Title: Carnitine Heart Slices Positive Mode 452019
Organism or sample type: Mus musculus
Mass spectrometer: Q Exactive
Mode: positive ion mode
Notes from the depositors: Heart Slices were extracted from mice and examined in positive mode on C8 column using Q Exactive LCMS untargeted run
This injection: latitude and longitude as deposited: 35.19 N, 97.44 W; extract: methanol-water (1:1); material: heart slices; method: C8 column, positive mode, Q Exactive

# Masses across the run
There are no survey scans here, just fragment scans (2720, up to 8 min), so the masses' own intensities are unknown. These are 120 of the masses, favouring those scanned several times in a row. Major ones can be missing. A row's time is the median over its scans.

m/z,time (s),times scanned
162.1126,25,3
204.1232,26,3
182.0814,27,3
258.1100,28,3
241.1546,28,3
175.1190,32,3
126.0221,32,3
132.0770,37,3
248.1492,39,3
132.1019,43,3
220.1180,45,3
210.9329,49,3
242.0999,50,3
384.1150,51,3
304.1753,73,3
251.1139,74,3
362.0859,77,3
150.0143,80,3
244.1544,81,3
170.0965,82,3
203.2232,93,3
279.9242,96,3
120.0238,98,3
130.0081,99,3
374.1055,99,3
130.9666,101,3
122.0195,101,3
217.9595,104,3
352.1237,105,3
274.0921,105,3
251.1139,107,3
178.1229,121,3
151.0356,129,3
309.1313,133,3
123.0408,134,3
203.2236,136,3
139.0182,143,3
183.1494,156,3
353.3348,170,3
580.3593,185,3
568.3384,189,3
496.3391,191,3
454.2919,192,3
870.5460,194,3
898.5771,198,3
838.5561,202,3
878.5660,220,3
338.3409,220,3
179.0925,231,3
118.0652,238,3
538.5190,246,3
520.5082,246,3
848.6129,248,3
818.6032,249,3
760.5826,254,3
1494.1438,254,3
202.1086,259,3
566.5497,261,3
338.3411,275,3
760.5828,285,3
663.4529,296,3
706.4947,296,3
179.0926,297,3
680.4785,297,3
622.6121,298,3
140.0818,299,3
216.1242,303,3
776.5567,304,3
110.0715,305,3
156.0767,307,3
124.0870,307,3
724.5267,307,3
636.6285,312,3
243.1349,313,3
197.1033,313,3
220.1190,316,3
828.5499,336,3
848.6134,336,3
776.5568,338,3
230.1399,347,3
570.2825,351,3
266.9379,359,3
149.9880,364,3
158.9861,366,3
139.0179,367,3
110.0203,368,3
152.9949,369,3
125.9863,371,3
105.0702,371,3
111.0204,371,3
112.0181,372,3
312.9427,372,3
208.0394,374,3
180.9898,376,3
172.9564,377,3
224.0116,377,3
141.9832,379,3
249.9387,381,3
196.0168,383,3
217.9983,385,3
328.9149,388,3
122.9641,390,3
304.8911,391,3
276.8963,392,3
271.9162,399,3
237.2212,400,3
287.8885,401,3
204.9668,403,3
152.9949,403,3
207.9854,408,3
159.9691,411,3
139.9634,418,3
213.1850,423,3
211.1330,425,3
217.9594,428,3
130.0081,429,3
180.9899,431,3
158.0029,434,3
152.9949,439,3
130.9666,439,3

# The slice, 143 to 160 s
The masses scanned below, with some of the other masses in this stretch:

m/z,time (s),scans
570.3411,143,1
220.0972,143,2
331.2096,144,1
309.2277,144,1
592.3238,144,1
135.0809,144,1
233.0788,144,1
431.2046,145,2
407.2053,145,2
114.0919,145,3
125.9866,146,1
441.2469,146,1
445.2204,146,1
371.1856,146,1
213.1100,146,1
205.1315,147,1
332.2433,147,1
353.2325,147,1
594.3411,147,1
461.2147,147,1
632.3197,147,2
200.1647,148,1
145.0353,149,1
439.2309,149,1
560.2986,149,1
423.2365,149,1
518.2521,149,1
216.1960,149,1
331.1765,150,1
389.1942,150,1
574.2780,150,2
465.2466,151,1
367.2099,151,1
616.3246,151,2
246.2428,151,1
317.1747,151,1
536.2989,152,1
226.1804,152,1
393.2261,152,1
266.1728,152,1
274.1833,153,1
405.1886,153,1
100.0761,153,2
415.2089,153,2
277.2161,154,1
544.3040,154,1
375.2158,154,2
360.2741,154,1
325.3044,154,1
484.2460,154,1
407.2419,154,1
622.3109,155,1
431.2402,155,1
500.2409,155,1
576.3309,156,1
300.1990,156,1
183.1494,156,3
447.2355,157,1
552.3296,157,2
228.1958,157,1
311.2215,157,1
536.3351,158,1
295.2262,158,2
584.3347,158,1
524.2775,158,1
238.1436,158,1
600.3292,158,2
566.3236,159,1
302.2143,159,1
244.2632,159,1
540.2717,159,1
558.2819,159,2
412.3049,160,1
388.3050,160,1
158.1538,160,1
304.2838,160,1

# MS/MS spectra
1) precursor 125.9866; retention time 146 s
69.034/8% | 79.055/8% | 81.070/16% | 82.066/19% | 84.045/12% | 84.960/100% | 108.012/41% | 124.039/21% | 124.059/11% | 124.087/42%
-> No annotation.

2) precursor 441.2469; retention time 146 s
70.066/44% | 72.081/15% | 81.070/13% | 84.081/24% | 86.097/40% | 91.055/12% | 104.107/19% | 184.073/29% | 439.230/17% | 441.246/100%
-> Small ions: 104.107 C5H14NO+, 91.055 C7H7+, 86.097 C5H12N+, 84.081 C5H10N+, 81.070 C6H9+, 72.081 C4H10N+, 70.066 C4H8N+.

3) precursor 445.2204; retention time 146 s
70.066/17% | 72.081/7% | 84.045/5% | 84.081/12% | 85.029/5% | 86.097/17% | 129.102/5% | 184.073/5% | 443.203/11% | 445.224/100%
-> Small ions: 129.102 C6H13N2O+, 86.097 C5H12N+, 85.029 C4H5O2+, 84.081 C5H10N+, 84.045 C4H6NO+, 72.081 C4H10N+, 70.066 C4H8N+.

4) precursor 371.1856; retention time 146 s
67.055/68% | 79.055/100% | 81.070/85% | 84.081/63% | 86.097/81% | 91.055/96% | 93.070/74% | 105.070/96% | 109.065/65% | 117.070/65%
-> Small ions: 117.070 C9H9+, 109.065 C7H9O+, 105.070 C8H9+, 93.070 C7H9+, 91.055 C7H7+, 86.097 C5H12N+, 84.081 C5H10N+, 81.070 C6H9+, 79.055 C6H7+, 67.055 C5H7+. Tentative formulas, best first: C23H23N4O+ 0.41.

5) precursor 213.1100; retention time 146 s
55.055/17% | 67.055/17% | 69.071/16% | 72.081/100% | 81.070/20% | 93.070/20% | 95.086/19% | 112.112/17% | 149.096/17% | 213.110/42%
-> Small ions: 72.081 C4H10N+, 69.071 C5H9+, 55.055 C4H7+.

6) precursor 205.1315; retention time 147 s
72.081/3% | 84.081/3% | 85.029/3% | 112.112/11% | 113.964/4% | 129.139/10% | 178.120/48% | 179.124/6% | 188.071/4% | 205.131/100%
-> Composition C10H18N2NaO+; not identified further. A better scan would help confirm this.
Peaks: 72.081: C4H10N+ loss of C6H8NNaO; 84.081: C5H10N+ loss of C5H8NNaO; 112.112: C7H14N+ loss of C3H4NNaO; 129.139: C7H17N2+ loss of C3HNaO; 178.120: C9H17NNaO+ loss of HCN; 205.131: C10H18N2NaO+ precursor

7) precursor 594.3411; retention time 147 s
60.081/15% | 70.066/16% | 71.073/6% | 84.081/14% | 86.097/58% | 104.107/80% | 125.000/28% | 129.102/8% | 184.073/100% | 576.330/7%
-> Small ions: 129.102 C6H13N2O+, 104.107 C5H14NO+, 86.097 C5H12N+, 84.081 C5H10N+, 70.066 C4H8N+, 60.081 C3H10N+.

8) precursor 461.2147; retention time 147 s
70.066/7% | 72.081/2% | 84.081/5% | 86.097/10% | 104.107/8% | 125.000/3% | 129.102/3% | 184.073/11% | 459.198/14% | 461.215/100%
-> Small ions: 129.102 C6H13N2O+, 104.107 C5H14NO+, 86.097 C5H12N+, 84.081 C5H10N+, 72.081 C4H10N+, 70.066 C4H8N+.

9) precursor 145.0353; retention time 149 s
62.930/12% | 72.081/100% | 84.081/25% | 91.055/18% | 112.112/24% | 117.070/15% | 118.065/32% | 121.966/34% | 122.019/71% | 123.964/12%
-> Unknown.

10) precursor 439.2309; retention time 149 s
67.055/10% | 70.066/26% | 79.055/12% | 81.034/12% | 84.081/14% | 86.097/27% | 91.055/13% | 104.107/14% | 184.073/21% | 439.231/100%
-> Small ions: 104.107 C5H14NO+, 91.055 C7H7+, 86.097 C5H12N+, 84.081 C5H10N+, 81.034 C5H5O+, 79.055 C6H7+, 70.066 C4H8N+, 67.055 C5H7+.

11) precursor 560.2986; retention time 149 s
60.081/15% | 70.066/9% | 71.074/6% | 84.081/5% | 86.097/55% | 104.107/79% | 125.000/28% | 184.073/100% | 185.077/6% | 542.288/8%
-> Tentative formulas, best first: C27H47NO9P+ 0.77. If right, neutral C27H46NO9P, [M+H]+. Assuming C27H47NO9P+: assigned ions: 542.288 C27H45NO8P+, 184.073 C5H15NO4P+, 125.000 C2H6O4P+, 104.107 C5H14NO+, 86.097 C5H12N+, 84.081 C5H10N+, 70.066 C4H8N+, 60.081 C3H10N+.

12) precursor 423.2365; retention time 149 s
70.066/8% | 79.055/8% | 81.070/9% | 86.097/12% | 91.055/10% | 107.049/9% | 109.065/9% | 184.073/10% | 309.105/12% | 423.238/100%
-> Small ions: 109.065 C7H9O+, 107.049 C7H7O+, 91.055 C7H7+, 86.097 C5H12N+, 81.070 C6H9+, 79.055 C6H7+, 70.066 C4H8N+.

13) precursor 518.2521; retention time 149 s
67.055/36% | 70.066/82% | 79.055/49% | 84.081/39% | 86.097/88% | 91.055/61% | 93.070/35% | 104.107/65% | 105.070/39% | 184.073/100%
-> Small ions: 105.070 C8H9+, 104.107 C5H14NO+, 93.070 C7H9+, 91.055 C7H7+, 86.097 C5H12N+, 84.081 C5H10N+, 79.055 C6H7+, 70.066 C4H8N+, 67.055 C5H7+. Tentative formulas, best first: C24H41NO9P+ 0.10.

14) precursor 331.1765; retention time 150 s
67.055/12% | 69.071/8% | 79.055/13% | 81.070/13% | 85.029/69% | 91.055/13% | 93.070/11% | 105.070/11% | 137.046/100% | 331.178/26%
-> Small ions: 105.070 C8H9+, 93.070 C7H9+, 91.055 C7H7+, 85.029 C4H5O2+, 81.070 C6H9+, 79.055 C6H7+, 69.071 C5H9+, 67.055 C5H7+. Tentative formulas, best first: C17H23N4O3+ 0.14.

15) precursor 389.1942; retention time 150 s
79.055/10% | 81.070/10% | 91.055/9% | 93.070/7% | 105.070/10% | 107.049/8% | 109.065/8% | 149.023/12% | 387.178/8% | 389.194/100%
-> Small ions: 109.065 C7H9O+, 107.049 C7H7O+, 105.070 C8H9+, 93.070 C7H9+, 91.055 C7H7+, 81.070 C6H9+, 79.055 C6H7+.

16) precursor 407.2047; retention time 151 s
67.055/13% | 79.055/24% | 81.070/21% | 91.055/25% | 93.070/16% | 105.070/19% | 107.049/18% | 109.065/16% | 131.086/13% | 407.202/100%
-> Small ions: 131.086 C10H11+, 109.065 C7H9O+, 107.049 C7H7O+, 105.070 C8H9+, 93.070 C7H9+, 91.055 C7H7+, 81.070 C6H9+, 79.055 C6H7+, 67.055 C5H7+.

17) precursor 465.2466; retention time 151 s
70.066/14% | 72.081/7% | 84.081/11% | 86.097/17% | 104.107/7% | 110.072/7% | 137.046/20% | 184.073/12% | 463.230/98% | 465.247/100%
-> Small ions: 110.072 C5H8N3+, 104.107 C5H14NO+, 86.097 C5H12N+, 84.081 C5H10N+, 72.081 C4H10N+, 70.066 C4H8N+.

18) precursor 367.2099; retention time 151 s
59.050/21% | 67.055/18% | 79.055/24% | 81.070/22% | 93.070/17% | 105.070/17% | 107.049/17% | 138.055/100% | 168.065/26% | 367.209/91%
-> Small ions: 107.049 C7H7O+, 105.070 C8H9+, 93.070 C7H9+, 81.070 C6H9+, 79.055 C6H7+, 67.055 C5H7+, 59.050 C3H7O+.

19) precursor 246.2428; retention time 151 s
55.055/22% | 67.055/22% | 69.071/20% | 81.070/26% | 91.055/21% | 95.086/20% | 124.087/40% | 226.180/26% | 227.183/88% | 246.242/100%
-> Ion C14H32NO2+, likely [M+NH4]+ of C14H28O2; structure open.

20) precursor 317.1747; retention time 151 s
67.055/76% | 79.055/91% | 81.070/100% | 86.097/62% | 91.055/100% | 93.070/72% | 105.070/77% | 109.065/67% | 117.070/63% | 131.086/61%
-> Small ions: 131.086 C10H11+, 117.070 C9H9+, 109.065 C7H9O+, 105.070 C8H9+, 93.070 C7H9+, 91.055 C7H7+, 86.097 C5H12N+, 81.070 C6H9+, 79.055 C6H7+, 67.055 C5H7+.

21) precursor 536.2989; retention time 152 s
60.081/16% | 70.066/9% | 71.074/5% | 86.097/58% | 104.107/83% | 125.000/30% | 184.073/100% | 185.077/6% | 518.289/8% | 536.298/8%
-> Small ions: 104.107 C5H14NO+, 86.097 C5H12N+, 70.066 C4H8N+, 60.081 C3H10N+. Tentative formulas, best first: C25H47NO9P+ 0.47.

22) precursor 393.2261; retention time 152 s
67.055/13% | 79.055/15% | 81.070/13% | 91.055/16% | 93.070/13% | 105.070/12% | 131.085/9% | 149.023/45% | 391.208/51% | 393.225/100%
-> Small ions: 131.085 C10H11+, 105.070 C8H9+, 93.070 C7H9+, 91.055 C7H7+, 81.070 C6H9+, 79.055 C6H7+, 67.055 C5H7+.

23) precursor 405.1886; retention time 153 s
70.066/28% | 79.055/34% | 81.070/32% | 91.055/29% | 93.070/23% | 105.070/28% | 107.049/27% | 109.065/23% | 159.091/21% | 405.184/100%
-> Small ions: 109.065 C7H9O+, 107.049 C7H7O+, 105.070 C8H9+, 93.070 C7H9+, 91.055 C7H7+, 81.070 C6H9+, 79.055 C6H7+, 70.066 C4H8N+.

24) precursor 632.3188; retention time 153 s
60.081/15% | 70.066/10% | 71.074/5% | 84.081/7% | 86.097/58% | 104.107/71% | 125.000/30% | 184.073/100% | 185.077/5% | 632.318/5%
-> Small ions: 104.107 C5H14NO+, 86.097 C5H12N+, 84.081 C5H10N+, 70.066 C4H8N+, 60.081 C3H10N+.

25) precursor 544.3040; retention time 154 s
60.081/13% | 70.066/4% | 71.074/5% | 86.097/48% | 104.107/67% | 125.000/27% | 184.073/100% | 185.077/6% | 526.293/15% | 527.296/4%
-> Small ions: 104.107 C5H14NO+, 86.097 C5H12N+, 60.081 C3H10N+. Tentative formulas, best first: C27H47NO8P+ 0.46.

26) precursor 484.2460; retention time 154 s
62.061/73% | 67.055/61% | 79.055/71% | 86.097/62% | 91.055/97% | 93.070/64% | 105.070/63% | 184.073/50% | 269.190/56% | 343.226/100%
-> Small ions: 105.070 C8H9+, 93.070 C7H9+, 91.055 C7H7+, 86.097 C5H12N+, 79.055 C6H7+, 67.055 C5H7+, 62.061 C2H8NO+. Tentative formulas, best first: C24H39NO7P+ 0.18.

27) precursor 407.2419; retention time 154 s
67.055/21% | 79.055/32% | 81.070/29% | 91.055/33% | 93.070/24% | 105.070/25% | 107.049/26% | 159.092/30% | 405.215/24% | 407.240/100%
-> Small ions: 159.092 C10H11N2+, 107.049 C7H7O+, 105.070 C8H9+, 93.070 C7H9+, 91.055 C7H7+, 81.070 C6H9+, 79.055 C6H7+, 67.055 C5H7+.

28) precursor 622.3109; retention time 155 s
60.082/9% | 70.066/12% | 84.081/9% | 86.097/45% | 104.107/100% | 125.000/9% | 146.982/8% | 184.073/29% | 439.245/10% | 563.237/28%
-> Tentatively the lipid PC 22:5;O (C30H50NO9P, [M+Na]+).
Peaks: 60.082: C3H10N+; 70.066: C4H8N+; 84.081: C5H10N+; 86.097: C5H12N+; 104.107: C5H14NO+; 146.982: C2H5NaO4P+; 563.237: C27H41NaO9P+ loss of C3H9N

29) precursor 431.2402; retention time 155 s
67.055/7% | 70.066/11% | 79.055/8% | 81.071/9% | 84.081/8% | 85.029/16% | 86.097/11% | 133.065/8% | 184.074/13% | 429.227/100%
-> Small ions: 86.097 C5H12N+, 85.029 C4H5O2+, 84.081 C5H10N+, 81.071 C6H9+, 79.055 C6H7+, 70.066 C4H8N+, 67.055 C5H7+.

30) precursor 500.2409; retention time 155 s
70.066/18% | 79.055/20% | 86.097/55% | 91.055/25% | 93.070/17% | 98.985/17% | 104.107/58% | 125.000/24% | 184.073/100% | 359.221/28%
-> Tentative formulas, best first: C24H39NO8P+ 0.68. If right, neutral C24H38NO8P, [M+H]+. Assuming C24H39NO8P+: fragment formulas: 184.073 C5H15NO4P+, 125.000 C2H6O4P+, 104.107 C5H14NO+, 98.985 H4O4P+, 93.070 C7H9+, 91.055 C7H7+, 86.097 C5H12N+, 79.055 C6H7+, 70.066 C4H8N+.

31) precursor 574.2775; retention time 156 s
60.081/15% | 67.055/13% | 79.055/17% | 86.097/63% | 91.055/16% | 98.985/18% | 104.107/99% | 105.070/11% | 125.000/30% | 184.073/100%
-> Small ions: 105.070 C8H9+, 104.107 C5H14NO+, 91.055 C7H7+, 86.097 C5H12N+, 79.055 C6H7+, 67.055 C5H7+, 60.081 C3H10N+.

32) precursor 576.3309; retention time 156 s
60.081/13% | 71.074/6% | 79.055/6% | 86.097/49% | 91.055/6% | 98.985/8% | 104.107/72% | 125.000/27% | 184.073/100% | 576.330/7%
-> Ion C28H51NO9P+, likely [M+H]+ of C28H50NO9P; structure open. Class: Glycerophospholipids.
Peaks: 60.081: C3H10N+; 79.055: C6H7+; 86.097: C5H12N+; 91.055: C7H7+; 98.985: H4O4P+; 104.107: C5H14NO+; 125.000: C2H6O4P+; 184.073: C5H15NO4P+; 576.330: C28H51NO9P+ precursor

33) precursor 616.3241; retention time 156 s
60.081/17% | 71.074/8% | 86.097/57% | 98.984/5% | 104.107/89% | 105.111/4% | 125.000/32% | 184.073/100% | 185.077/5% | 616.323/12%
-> Tentatively the lipid LPC 22:6;O3 (C30H50NO10P, [M+H]+).
Peaks: 60.081: C3H10N+; 86.097: C5H12N+; 98.984: H4O4P+; 104.107: C5H14NO+; 125.000: C2H6O4P+; 184.073: C5H15NO4P+; 616.323: C30H51NO10P+ precursor

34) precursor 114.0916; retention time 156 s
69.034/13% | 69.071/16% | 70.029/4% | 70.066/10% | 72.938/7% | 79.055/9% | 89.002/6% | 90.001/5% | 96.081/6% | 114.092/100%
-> Ion C6H12NO+, likely [M+H]+ of C6H11NO; structure open.
Ranked candidates: Caprolactam, OC1=NCCCCC1 as [M+H]+: 43%; Aminocaproic acid, NCCCCCC(=O)O as [M+H-H2O]+: 5%; not listed: 52%
Peaks: 69.034: C4H5O+ loss of C2H7N; 69.071: C5H9+ loss of CH3NO; 70.029: C3H4NO+ loss of C3H8; 70.066: C4H8N+ loss of C2H4O; 79.055: C6H7+ loss of H2O + NH3; 96.081: C6H10N+ loss of H2O; 114.092: C6H12NO+ precursor

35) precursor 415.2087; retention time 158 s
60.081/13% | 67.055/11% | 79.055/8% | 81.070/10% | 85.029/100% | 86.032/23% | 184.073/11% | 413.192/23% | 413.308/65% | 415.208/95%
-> Tentative composition C22H32NaO6+.
Ranked candidates for C22H32O6 [M+Na]+: 10-hydroperoxy-h4-neuroprostane, CCC=CCC1C2CC(OO2)C1C=CC(CC=CCC=CCCC(=O)O)OO: 8%; CC(O)(C=O)C1CCC2(O)C3=CC(=O)C4CC(O)C(O)CC4(C)C3CCC12C: 4%; CCC=CCC=CCC(C=CC1C2CC(OO2)C1CC=CCCC(=O)O)OO: 3%; not listed: 85%
Peaks: 67.055: C5H7+; 79.055: C6H7+; 81.070: C6H9+; 85.029: C4H5O2+; 415.208: C22H32NaO6+ precursor

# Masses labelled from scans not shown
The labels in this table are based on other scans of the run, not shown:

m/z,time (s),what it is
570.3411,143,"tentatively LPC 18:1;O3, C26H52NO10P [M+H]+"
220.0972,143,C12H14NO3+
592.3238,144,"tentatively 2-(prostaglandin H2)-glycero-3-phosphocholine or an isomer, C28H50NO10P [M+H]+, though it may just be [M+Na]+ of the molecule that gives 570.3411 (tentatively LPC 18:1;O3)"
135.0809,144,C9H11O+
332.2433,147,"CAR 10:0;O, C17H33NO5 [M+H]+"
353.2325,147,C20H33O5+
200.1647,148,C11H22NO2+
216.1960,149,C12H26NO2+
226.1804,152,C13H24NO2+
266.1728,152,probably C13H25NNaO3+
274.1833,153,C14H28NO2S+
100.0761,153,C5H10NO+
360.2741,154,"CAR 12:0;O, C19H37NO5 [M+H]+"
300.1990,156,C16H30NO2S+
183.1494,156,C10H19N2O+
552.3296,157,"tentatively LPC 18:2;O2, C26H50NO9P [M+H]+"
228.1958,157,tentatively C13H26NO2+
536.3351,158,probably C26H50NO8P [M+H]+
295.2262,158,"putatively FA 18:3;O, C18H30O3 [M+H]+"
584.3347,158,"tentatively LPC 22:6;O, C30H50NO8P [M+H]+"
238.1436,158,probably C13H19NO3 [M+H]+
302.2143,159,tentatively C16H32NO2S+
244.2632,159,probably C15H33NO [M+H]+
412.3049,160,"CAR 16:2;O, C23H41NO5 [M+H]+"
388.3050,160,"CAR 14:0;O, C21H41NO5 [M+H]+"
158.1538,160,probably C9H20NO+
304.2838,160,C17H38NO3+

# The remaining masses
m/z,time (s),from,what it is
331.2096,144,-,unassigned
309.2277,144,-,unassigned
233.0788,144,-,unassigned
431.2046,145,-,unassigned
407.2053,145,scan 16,unassigned
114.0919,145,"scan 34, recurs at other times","probably C6H11NO [M+H]+ (perhaps background, or a peak's tail)"
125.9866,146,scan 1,unassigned
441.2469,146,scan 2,unassigned
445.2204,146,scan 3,unassigned
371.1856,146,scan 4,unassigned
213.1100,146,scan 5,unassigned
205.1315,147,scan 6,probably C10H18N2NaO+
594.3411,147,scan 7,unassigned
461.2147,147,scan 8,unassigned
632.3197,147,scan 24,unassigned
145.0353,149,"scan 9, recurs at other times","unassigned (perhaps background, or a peak's tail)"
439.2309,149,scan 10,unassigned
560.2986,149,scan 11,unassigned
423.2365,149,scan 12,unassigned
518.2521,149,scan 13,unassigned
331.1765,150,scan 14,unassigned
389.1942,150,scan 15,unassigned
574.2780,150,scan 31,unassigned
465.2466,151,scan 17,unassigned
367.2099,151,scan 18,unassigned
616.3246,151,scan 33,"tentatively LPC 22:6;O3, C30H50NO10P [M+H]+"
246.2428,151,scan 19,probably C14H28O2 [M+NH4]+
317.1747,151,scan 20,unassigned
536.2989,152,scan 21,unassigned
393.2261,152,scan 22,unassigned
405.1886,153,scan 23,unassigned
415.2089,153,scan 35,tentatively C22H32NaO6+
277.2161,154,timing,probably [M+H-H2O]+ of the molecule that gives 295.2262 (putatively FA 18:3;O)
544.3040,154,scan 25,unassigned
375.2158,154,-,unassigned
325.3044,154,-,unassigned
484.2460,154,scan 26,unassigned
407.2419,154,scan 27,unassigned
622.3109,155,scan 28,"tentatively PC 22:5;O, C30H50NO9P [M+Na]+"
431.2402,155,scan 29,unassigned
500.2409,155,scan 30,unassigned
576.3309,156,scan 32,probably C28H50NO9P [M+H]+
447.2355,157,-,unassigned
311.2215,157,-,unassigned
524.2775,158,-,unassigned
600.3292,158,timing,probably [M+H]+ of the molecule that gives 622.3109 (tentatively PC 22:5;O)
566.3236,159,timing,probably [M+H-H2O]+ of the molecule that gives 584.3347 (tentatively LPC 22:6;O)
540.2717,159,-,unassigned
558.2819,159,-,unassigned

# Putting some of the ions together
- At 155 s, 2 masses probably come from one molecule, tentatively PC 22:5;O (C30H50NO9P): 622.3109 [M+Na]+ and 600.3292 [M+H]+.
- At 158 s, 2 masses probably come from one molecule, putatively FA 18:3;O (C18H30O3): 295.2262 [M+H]+ and 277.2161 [M+H-H2O]+.
- At 158 s, 2 masses probably come from one molecule, tentatively LPC 22:6;O (C30H50NO8P): 584.3347 [M+H]+ and 566.3236 [M+H-H2O]+.